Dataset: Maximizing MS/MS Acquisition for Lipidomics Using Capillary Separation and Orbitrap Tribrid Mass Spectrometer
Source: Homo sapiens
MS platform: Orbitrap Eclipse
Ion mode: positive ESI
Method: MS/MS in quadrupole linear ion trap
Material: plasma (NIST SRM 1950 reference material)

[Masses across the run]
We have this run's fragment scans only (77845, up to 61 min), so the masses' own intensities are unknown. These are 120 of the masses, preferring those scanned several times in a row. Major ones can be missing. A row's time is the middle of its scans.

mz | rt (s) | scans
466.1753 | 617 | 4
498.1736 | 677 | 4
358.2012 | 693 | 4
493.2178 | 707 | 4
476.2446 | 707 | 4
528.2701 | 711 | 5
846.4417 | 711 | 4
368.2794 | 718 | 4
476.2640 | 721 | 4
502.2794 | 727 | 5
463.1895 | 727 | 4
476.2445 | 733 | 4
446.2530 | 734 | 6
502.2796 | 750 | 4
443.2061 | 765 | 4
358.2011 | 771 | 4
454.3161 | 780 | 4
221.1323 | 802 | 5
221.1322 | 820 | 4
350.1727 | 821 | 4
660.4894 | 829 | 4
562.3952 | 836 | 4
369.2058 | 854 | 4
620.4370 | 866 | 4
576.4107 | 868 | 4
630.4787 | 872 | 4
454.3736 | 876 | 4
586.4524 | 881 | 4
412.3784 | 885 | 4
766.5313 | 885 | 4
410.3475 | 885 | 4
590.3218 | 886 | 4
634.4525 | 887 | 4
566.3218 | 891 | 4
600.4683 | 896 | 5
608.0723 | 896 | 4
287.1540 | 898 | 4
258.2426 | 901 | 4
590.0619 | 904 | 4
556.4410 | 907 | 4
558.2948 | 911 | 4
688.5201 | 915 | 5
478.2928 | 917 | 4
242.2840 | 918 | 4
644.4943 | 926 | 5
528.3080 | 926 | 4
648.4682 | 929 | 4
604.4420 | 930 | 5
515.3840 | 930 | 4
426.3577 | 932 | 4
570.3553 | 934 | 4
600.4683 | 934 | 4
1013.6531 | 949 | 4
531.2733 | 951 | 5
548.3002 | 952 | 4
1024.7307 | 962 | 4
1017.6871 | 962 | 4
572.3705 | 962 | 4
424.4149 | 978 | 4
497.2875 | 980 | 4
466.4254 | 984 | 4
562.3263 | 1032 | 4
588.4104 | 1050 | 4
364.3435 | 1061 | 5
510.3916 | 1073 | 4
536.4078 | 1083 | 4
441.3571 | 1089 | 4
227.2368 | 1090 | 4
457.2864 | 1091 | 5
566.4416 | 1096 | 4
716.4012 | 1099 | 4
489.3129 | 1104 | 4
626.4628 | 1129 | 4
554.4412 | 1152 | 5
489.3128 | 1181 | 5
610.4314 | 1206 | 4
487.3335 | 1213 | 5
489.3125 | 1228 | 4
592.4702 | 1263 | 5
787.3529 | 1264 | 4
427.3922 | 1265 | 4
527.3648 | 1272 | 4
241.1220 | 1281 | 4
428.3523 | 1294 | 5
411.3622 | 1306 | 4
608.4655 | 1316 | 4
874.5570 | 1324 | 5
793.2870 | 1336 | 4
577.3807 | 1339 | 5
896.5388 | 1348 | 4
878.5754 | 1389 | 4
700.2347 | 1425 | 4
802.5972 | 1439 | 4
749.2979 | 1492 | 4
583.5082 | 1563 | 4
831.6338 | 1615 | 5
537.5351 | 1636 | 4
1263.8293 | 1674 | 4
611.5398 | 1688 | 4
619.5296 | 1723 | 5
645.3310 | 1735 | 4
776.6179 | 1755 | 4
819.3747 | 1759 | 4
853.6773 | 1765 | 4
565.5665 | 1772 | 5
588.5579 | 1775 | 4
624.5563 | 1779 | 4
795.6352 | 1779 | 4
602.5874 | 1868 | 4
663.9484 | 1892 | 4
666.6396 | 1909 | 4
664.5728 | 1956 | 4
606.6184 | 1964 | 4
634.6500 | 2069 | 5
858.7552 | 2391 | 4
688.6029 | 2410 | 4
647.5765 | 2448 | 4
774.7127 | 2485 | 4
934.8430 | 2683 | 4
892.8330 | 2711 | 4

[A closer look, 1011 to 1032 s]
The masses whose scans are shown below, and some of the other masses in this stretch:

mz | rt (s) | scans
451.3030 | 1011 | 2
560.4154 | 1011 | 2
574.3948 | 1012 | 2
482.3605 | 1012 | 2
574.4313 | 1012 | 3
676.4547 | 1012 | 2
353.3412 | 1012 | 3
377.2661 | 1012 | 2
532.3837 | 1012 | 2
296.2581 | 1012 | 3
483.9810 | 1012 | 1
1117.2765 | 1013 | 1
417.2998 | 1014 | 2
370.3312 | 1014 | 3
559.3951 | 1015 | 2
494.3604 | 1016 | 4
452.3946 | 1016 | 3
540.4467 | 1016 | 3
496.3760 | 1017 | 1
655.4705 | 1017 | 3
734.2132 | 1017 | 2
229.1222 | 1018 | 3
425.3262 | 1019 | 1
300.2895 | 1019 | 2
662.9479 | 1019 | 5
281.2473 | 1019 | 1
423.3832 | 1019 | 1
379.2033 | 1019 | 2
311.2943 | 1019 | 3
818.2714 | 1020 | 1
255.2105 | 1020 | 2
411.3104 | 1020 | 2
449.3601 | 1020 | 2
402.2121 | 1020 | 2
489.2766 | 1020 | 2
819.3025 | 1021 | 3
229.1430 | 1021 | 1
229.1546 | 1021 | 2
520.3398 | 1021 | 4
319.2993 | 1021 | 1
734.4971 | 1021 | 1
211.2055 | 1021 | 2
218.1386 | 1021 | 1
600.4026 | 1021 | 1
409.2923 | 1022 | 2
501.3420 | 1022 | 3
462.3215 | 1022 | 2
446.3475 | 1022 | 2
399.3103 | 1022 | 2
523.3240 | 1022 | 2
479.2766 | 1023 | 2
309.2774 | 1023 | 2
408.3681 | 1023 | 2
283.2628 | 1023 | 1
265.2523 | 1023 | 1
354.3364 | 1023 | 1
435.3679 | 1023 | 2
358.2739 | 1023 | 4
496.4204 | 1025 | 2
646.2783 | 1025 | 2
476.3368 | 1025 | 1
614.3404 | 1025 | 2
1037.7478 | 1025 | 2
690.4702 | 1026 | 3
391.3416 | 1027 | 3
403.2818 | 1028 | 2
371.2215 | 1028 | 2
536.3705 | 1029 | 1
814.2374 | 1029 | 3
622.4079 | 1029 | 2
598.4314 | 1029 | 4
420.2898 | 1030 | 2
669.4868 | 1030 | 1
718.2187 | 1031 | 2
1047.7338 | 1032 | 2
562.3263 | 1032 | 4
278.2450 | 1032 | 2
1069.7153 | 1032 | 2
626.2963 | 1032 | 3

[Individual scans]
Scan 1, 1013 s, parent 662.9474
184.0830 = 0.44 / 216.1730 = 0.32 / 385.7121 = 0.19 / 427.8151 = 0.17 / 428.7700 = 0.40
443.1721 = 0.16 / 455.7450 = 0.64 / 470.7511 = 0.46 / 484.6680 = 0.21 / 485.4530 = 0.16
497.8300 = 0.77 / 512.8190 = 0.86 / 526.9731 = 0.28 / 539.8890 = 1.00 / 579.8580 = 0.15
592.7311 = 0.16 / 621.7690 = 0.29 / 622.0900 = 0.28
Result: Likely inorganic or metal-containing ion.

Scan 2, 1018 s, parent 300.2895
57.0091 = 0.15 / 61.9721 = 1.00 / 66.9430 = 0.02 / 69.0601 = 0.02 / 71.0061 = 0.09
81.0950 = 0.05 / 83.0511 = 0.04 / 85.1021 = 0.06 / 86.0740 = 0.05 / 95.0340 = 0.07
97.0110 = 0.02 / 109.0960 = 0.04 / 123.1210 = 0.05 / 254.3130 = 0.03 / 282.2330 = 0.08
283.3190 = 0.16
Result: Tentative composition C18H38NO2+. Some main peaks are unassigned, so the spectrum may be mixed.

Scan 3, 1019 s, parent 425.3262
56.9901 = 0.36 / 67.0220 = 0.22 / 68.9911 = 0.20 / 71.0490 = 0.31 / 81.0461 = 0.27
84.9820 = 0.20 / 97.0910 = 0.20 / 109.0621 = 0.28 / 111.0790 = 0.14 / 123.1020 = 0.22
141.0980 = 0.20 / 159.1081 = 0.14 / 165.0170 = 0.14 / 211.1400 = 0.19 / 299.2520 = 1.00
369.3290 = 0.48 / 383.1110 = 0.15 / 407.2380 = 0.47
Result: Formula: undetermined. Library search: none.

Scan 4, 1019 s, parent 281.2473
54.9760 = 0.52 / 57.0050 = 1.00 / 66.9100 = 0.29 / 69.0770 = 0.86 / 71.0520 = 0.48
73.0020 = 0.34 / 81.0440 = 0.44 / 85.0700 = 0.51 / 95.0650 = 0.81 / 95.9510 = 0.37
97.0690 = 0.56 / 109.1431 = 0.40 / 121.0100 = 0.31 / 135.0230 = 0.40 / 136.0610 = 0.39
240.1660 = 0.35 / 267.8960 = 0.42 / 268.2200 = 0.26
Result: Formula: undetermined. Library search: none.

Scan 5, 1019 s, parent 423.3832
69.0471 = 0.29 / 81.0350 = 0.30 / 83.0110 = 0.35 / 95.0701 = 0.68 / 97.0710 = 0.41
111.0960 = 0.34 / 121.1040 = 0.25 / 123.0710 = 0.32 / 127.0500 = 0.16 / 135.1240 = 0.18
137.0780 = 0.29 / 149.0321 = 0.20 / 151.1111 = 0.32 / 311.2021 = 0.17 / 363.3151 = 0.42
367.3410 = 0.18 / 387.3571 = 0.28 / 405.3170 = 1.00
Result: Formula: undetermined. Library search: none.

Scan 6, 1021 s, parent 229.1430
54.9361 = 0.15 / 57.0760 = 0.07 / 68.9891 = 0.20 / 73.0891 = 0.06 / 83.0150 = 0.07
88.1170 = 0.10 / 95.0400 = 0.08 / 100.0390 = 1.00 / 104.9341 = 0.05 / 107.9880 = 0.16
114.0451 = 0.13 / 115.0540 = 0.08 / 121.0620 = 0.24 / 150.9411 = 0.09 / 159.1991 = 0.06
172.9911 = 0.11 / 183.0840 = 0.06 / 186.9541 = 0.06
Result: Formula: undetermined. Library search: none.

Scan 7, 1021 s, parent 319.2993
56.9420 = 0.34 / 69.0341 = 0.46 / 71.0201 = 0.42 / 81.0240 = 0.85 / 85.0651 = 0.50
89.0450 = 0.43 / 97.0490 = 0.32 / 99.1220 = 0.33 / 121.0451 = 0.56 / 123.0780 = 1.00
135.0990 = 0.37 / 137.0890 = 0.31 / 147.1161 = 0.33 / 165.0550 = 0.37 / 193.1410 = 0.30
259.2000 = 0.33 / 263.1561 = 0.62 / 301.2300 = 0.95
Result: Formula: undetermined. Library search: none.

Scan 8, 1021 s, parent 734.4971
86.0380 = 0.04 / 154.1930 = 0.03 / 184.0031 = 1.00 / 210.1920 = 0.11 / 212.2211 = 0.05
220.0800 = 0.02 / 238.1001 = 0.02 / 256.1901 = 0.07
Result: Tentative composition C38H73NO10P+.
Fragment ions: 256.1901 C14H26NO3+

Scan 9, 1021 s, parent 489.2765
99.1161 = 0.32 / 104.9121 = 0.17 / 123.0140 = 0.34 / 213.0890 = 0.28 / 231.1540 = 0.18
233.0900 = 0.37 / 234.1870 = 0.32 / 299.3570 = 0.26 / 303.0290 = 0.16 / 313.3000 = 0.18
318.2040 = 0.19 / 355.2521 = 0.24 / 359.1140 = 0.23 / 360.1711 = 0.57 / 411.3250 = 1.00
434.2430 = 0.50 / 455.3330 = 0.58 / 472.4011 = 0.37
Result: Formula: undetermined. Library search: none.

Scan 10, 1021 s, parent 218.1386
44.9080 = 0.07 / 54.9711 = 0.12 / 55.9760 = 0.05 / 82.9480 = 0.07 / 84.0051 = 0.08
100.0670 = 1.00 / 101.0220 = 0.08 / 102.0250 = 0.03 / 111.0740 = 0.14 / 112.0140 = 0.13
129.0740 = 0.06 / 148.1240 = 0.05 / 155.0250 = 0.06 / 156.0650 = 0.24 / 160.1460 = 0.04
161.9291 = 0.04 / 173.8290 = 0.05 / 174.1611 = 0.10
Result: Tentative composition C10H20NO4+. Some main peaks are unassigned, so the spectrum may be mixed.

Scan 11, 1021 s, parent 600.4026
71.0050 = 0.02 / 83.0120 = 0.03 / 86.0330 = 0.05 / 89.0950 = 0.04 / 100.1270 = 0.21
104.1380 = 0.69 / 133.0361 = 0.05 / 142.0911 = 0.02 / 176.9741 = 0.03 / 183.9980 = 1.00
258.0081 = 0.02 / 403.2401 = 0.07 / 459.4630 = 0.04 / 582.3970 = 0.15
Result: Tentative composition C32H59NO7P+. This scan alone may not settle the call. Some main peaks are unassigned, so the spectrum may be mixed.

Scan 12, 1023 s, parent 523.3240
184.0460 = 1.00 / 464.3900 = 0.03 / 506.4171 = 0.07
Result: The ion is C27H48NaO8+. This scan alone may not settle the call. Some main peaks are unassigned, so the spectrum may be mixed.

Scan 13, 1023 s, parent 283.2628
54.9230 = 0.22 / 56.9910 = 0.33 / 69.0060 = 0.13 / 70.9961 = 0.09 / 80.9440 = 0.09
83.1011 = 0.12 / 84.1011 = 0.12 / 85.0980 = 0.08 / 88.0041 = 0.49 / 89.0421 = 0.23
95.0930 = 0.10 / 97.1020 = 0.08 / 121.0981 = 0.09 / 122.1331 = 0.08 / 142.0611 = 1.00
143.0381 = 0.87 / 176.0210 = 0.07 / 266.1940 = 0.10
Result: Tentative composition C18H35O2+. Another ion of the same compound would help confirm this. Some main peaks are unassigned, so the spectrum may be mixed.

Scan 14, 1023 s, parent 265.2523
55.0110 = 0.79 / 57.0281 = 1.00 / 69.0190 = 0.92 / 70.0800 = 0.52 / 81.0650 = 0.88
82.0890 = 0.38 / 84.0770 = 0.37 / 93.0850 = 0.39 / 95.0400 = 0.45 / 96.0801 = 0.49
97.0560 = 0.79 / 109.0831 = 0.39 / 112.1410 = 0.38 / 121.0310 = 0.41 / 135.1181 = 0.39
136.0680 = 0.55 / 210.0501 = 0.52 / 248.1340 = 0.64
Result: Tentative composition C18H33O+. May be an in-source fragment. Some main peaks are unassigned, so the spectrum may be mixed.

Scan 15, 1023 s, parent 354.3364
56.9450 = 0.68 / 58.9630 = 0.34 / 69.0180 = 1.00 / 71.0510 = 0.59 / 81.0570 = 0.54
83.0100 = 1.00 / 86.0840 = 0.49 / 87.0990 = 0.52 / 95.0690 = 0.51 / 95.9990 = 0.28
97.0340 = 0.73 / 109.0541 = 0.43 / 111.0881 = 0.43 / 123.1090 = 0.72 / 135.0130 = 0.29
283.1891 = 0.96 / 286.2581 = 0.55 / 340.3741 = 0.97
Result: Tentative composition C22H44NO2+. This scan alone may not settle the call. Some main peaks are unassigned, so the spectrum may be mixed.

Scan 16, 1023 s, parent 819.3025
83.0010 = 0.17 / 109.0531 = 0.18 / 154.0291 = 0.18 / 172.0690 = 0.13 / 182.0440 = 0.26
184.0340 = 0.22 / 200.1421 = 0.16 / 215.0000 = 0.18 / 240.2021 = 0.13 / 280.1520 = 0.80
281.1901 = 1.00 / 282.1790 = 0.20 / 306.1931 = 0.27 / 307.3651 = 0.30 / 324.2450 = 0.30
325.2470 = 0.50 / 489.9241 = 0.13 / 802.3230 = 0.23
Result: Formula: undetermined. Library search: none.

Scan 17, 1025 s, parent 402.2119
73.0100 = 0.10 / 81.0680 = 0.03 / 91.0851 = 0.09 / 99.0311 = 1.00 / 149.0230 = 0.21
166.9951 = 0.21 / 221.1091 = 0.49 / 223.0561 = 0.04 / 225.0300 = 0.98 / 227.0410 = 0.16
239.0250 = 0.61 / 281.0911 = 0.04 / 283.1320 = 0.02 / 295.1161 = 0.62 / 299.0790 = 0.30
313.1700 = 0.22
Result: Likely siloxane background ion. This scan alone may not settle the call.

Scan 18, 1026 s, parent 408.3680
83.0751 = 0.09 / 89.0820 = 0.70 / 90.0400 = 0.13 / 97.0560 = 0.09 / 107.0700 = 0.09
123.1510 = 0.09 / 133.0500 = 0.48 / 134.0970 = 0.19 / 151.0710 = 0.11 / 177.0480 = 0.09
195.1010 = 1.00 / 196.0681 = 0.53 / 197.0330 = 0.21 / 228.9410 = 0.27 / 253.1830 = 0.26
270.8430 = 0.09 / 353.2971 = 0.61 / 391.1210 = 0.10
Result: The ion is C22H50NO5+. This scan alone may not settle the call.

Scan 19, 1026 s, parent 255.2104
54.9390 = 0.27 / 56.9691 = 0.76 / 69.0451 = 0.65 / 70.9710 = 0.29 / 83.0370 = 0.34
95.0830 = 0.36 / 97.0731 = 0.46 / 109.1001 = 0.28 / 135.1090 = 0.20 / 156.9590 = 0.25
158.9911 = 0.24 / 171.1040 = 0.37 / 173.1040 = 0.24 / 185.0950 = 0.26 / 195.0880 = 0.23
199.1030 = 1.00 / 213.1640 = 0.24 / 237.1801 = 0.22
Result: Formula: undetermined. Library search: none.

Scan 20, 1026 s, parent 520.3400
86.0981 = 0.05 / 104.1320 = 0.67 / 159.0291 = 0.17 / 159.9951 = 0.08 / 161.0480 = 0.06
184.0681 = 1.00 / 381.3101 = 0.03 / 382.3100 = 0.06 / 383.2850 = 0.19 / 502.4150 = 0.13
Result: Tentative composition C26H51NO7P+. Some main peaks are unassigned, so the spectrum may be mixed.

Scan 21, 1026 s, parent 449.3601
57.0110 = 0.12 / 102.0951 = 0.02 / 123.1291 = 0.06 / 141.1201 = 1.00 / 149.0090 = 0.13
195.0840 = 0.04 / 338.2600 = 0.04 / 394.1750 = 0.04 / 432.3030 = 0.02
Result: The ion is C26H50NaO4+. Another ion of the same compound would help confirm this. Some main peaks are unassigned, so the spectrum may be mixed.

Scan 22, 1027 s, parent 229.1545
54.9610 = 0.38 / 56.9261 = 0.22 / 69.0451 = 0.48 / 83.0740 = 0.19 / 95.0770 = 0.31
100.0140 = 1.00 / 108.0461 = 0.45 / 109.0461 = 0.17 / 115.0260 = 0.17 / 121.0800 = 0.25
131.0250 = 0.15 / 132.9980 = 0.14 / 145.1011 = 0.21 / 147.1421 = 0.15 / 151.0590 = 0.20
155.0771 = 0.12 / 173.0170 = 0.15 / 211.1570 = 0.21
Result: Tentative composition C11H21N2O3+. This scan alone may not settle the call.

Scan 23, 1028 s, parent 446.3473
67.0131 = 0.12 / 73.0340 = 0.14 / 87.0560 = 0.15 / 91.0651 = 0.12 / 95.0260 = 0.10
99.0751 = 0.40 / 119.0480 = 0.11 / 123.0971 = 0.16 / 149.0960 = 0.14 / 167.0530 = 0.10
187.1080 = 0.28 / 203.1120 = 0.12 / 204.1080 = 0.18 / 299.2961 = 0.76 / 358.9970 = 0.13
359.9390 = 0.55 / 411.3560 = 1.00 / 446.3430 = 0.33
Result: Tentative composition C24H48NO6+. Another ion of the same compound would help confirm this. Some main peaks are unassigned, so the spectrum may be mixed.

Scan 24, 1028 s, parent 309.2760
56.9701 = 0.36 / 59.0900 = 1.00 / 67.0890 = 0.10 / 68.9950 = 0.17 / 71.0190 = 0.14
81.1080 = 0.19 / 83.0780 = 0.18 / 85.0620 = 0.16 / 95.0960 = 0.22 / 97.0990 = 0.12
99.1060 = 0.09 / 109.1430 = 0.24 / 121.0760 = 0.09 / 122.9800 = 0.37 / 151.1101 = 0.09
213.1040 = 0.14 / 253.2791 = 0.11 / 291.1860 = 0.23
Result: Formula: undetermined. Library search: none.

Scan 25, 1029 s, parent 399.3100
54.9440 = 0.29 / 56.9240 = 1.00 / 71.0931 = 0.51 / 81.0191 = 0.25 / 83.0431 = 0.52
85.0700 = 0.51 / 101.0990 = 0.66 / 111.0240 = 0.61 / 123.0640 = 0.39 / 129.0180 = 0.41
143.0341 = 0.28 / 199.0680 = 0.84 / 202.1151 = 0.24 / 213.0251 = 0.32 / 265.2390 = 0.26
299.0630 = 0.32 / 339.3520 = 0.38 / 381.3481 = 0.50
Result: Formula: undetermined. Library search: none.

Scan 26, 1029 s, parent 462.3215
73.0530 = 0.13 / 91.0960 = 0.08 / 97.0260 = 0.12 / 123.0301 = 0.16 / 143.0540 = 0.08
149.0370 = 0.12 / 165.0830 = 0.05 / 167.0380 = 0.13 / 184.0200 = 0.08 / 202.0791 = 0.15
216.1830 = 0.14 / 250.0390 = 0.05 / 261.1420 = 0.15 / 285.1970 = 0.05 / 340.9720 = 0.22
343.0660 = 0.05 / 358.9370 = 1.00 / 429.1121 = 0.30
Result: Tentative composition C27H44NO5+. Some main peaks are unassigned, so the spectrum may be mixed.

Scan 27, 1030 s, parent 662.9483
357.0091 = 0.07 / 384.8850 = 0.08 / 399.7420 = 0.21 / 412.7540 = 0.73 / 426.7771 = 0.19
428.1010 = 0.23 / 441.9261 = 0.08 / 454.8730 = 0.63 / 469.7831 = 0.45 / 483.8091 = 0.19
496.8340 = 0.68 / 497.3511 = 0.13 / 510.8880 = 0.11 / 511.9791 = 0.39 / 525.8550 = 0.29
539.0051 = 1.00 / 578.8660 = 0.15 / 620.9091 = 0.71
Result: Likely inorganic or metal-containing ion.

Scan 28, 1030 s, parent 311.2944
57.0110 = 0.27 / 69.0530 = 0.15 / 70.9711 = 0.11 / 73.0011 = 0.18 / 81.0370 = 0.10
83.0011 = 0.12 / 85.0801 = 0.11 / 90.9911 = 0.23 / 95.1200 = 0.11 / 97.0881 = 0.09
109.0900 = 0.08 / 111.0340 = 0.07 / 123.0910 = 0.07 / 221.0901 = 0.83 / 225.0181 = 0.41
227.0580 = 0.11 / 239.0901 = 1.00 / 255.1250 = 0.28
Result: Tentative composition C20H39O2+. Some main peaks are unassigned, so the spectrum may be mixed.

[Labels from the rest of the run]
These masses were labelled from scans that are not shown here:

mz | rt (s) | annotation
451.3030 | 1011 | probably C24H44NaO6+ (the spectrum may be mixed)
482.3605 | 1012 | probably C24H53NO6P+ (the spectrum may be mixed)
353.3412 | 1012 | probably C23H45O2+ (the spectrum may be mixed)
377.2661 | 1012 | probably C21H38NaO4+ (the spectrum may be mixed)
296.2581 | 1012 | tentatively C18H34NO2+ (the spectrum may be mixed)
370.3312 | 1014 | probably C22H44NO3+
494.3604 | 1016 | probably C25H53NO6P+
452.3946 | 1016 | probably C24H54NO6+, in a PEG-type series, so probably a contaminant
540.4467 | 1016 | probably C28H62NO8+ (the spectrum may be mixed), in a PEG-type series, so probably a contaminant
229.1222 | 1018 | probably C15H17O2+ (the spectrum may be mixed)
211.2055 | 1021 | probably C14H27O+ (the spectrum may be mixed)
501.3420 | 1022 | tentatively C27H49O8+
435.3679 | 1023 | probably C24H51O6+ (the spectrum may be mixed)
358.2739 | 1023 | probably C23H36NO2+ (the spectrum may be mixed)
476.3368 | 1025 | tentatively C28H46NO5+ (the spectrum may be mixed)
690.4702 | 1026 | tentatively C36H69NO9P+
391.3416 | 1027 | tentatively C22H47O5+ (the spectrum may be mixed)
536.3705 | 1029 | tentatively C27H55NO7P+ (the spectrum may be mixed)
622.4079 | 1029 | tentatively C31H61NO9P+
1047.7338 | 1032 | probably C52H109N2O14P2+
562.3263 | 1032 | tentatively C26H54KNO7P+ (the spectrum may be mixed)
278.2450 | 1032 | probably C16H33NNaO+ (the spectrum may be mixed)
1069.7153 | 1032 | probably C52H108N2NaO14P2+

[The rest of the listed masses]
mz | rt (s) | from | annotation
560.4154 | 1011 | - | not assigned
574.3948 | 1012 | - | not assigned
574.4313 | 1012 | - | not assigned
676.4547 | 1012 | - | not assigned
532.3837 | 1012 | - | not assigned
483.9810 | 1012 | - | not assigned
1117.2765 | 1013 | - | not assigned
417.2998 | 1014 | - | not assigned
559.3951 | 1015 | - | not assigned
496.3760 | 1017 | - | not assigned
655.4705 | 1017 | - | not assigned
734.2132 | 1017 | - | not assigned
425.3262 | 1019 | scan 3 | not assigned
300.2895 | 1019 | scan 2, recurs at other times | tentatively C18H38NO2+ (the spectrum may be mixed) (perhaps background, or a peak's tail)
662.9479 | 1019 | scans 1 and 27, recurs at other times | probably an inorganic or metal-containing ion (perhaps background, or a peak's tail)
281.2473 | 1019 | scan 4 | not assigned
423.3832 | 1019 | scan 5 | not assigned
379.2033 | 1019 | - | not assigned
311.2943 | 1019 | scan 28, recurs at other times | tentatively C20H39O2+ (the spectrum may be mixed) (perhaps background, or a peak's tail)
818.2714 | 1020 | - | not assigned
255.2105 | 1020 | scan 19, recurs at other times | not assigned (perhaps background, or a peak's tail)
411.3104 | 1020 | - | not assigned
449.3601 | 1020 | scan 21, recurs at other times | probably C26H50NaO4+ (the spectrum may be mixed) (perhaps background, or a peak's tail)
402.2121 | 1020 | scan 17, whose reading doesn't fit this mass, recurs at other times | not assigned (perhaps background, or a peak's tail)
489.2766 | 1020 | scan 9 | not assigned
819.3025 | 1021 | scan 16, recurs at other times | not assigned (perhaps background, or a peak's tail)
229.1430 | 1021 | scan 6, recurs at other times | not assigned (perhaps background, or a peak's tail)
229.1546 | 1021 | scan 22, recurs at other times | tentatively C11H21N2O3+ (perhaps background, or a peak's tail)
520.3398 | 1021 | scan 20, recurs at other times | tentatively C26H51NO7P+ (the spectrum may be mixed) (perhaps background, or a peak's tail)
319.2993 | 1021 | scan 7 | not assigned
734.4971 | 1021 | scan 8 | tentatively C38H73NO10P+
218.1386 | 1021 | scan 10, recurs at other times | tentatively C10H20NO4+ (the spectrum may be mixed) (perhaps background, or a peak's tail)
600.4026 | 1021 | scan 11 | tentatively C32H59NO7P+ (the spectrum may be mixed)
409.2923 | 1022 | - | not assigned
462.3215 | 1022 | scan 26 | tentatively C27H44NO5+ (the spectrum may be mixed)
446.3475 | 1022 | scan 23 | tentatively C24H48NO6+ (the spectrum may be mixed)
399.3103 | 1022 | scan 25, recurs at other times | not assigned (perhaps background, or a peak's tail)
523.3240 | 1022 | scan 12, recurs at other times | probably C27H48NaO8+ (the spectrum may be mixed) (perhaps background, or a peak's tail)
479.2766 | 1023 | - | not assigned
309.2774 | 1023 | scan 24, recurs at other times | not assigned (perhaps background, or a peak's tail)
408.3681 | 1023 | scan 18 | probably C22H50NO5+, in a PEG-type series, so probably a contaminant
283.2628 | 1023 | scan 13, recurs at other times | tentatively C18H35O2+ (the spectrum may be mixed) (perhaps background, or a peak's tail)
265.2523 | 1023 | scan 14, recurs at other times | tentatively C18H33O+ (the spectrum may be mixed) (perhaps background, or a peak's tail)
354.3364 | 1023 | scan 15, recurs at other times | tentatively C22H44NO2+ (the spectrum may be mixed) (perhaps background, or a peak's tail)
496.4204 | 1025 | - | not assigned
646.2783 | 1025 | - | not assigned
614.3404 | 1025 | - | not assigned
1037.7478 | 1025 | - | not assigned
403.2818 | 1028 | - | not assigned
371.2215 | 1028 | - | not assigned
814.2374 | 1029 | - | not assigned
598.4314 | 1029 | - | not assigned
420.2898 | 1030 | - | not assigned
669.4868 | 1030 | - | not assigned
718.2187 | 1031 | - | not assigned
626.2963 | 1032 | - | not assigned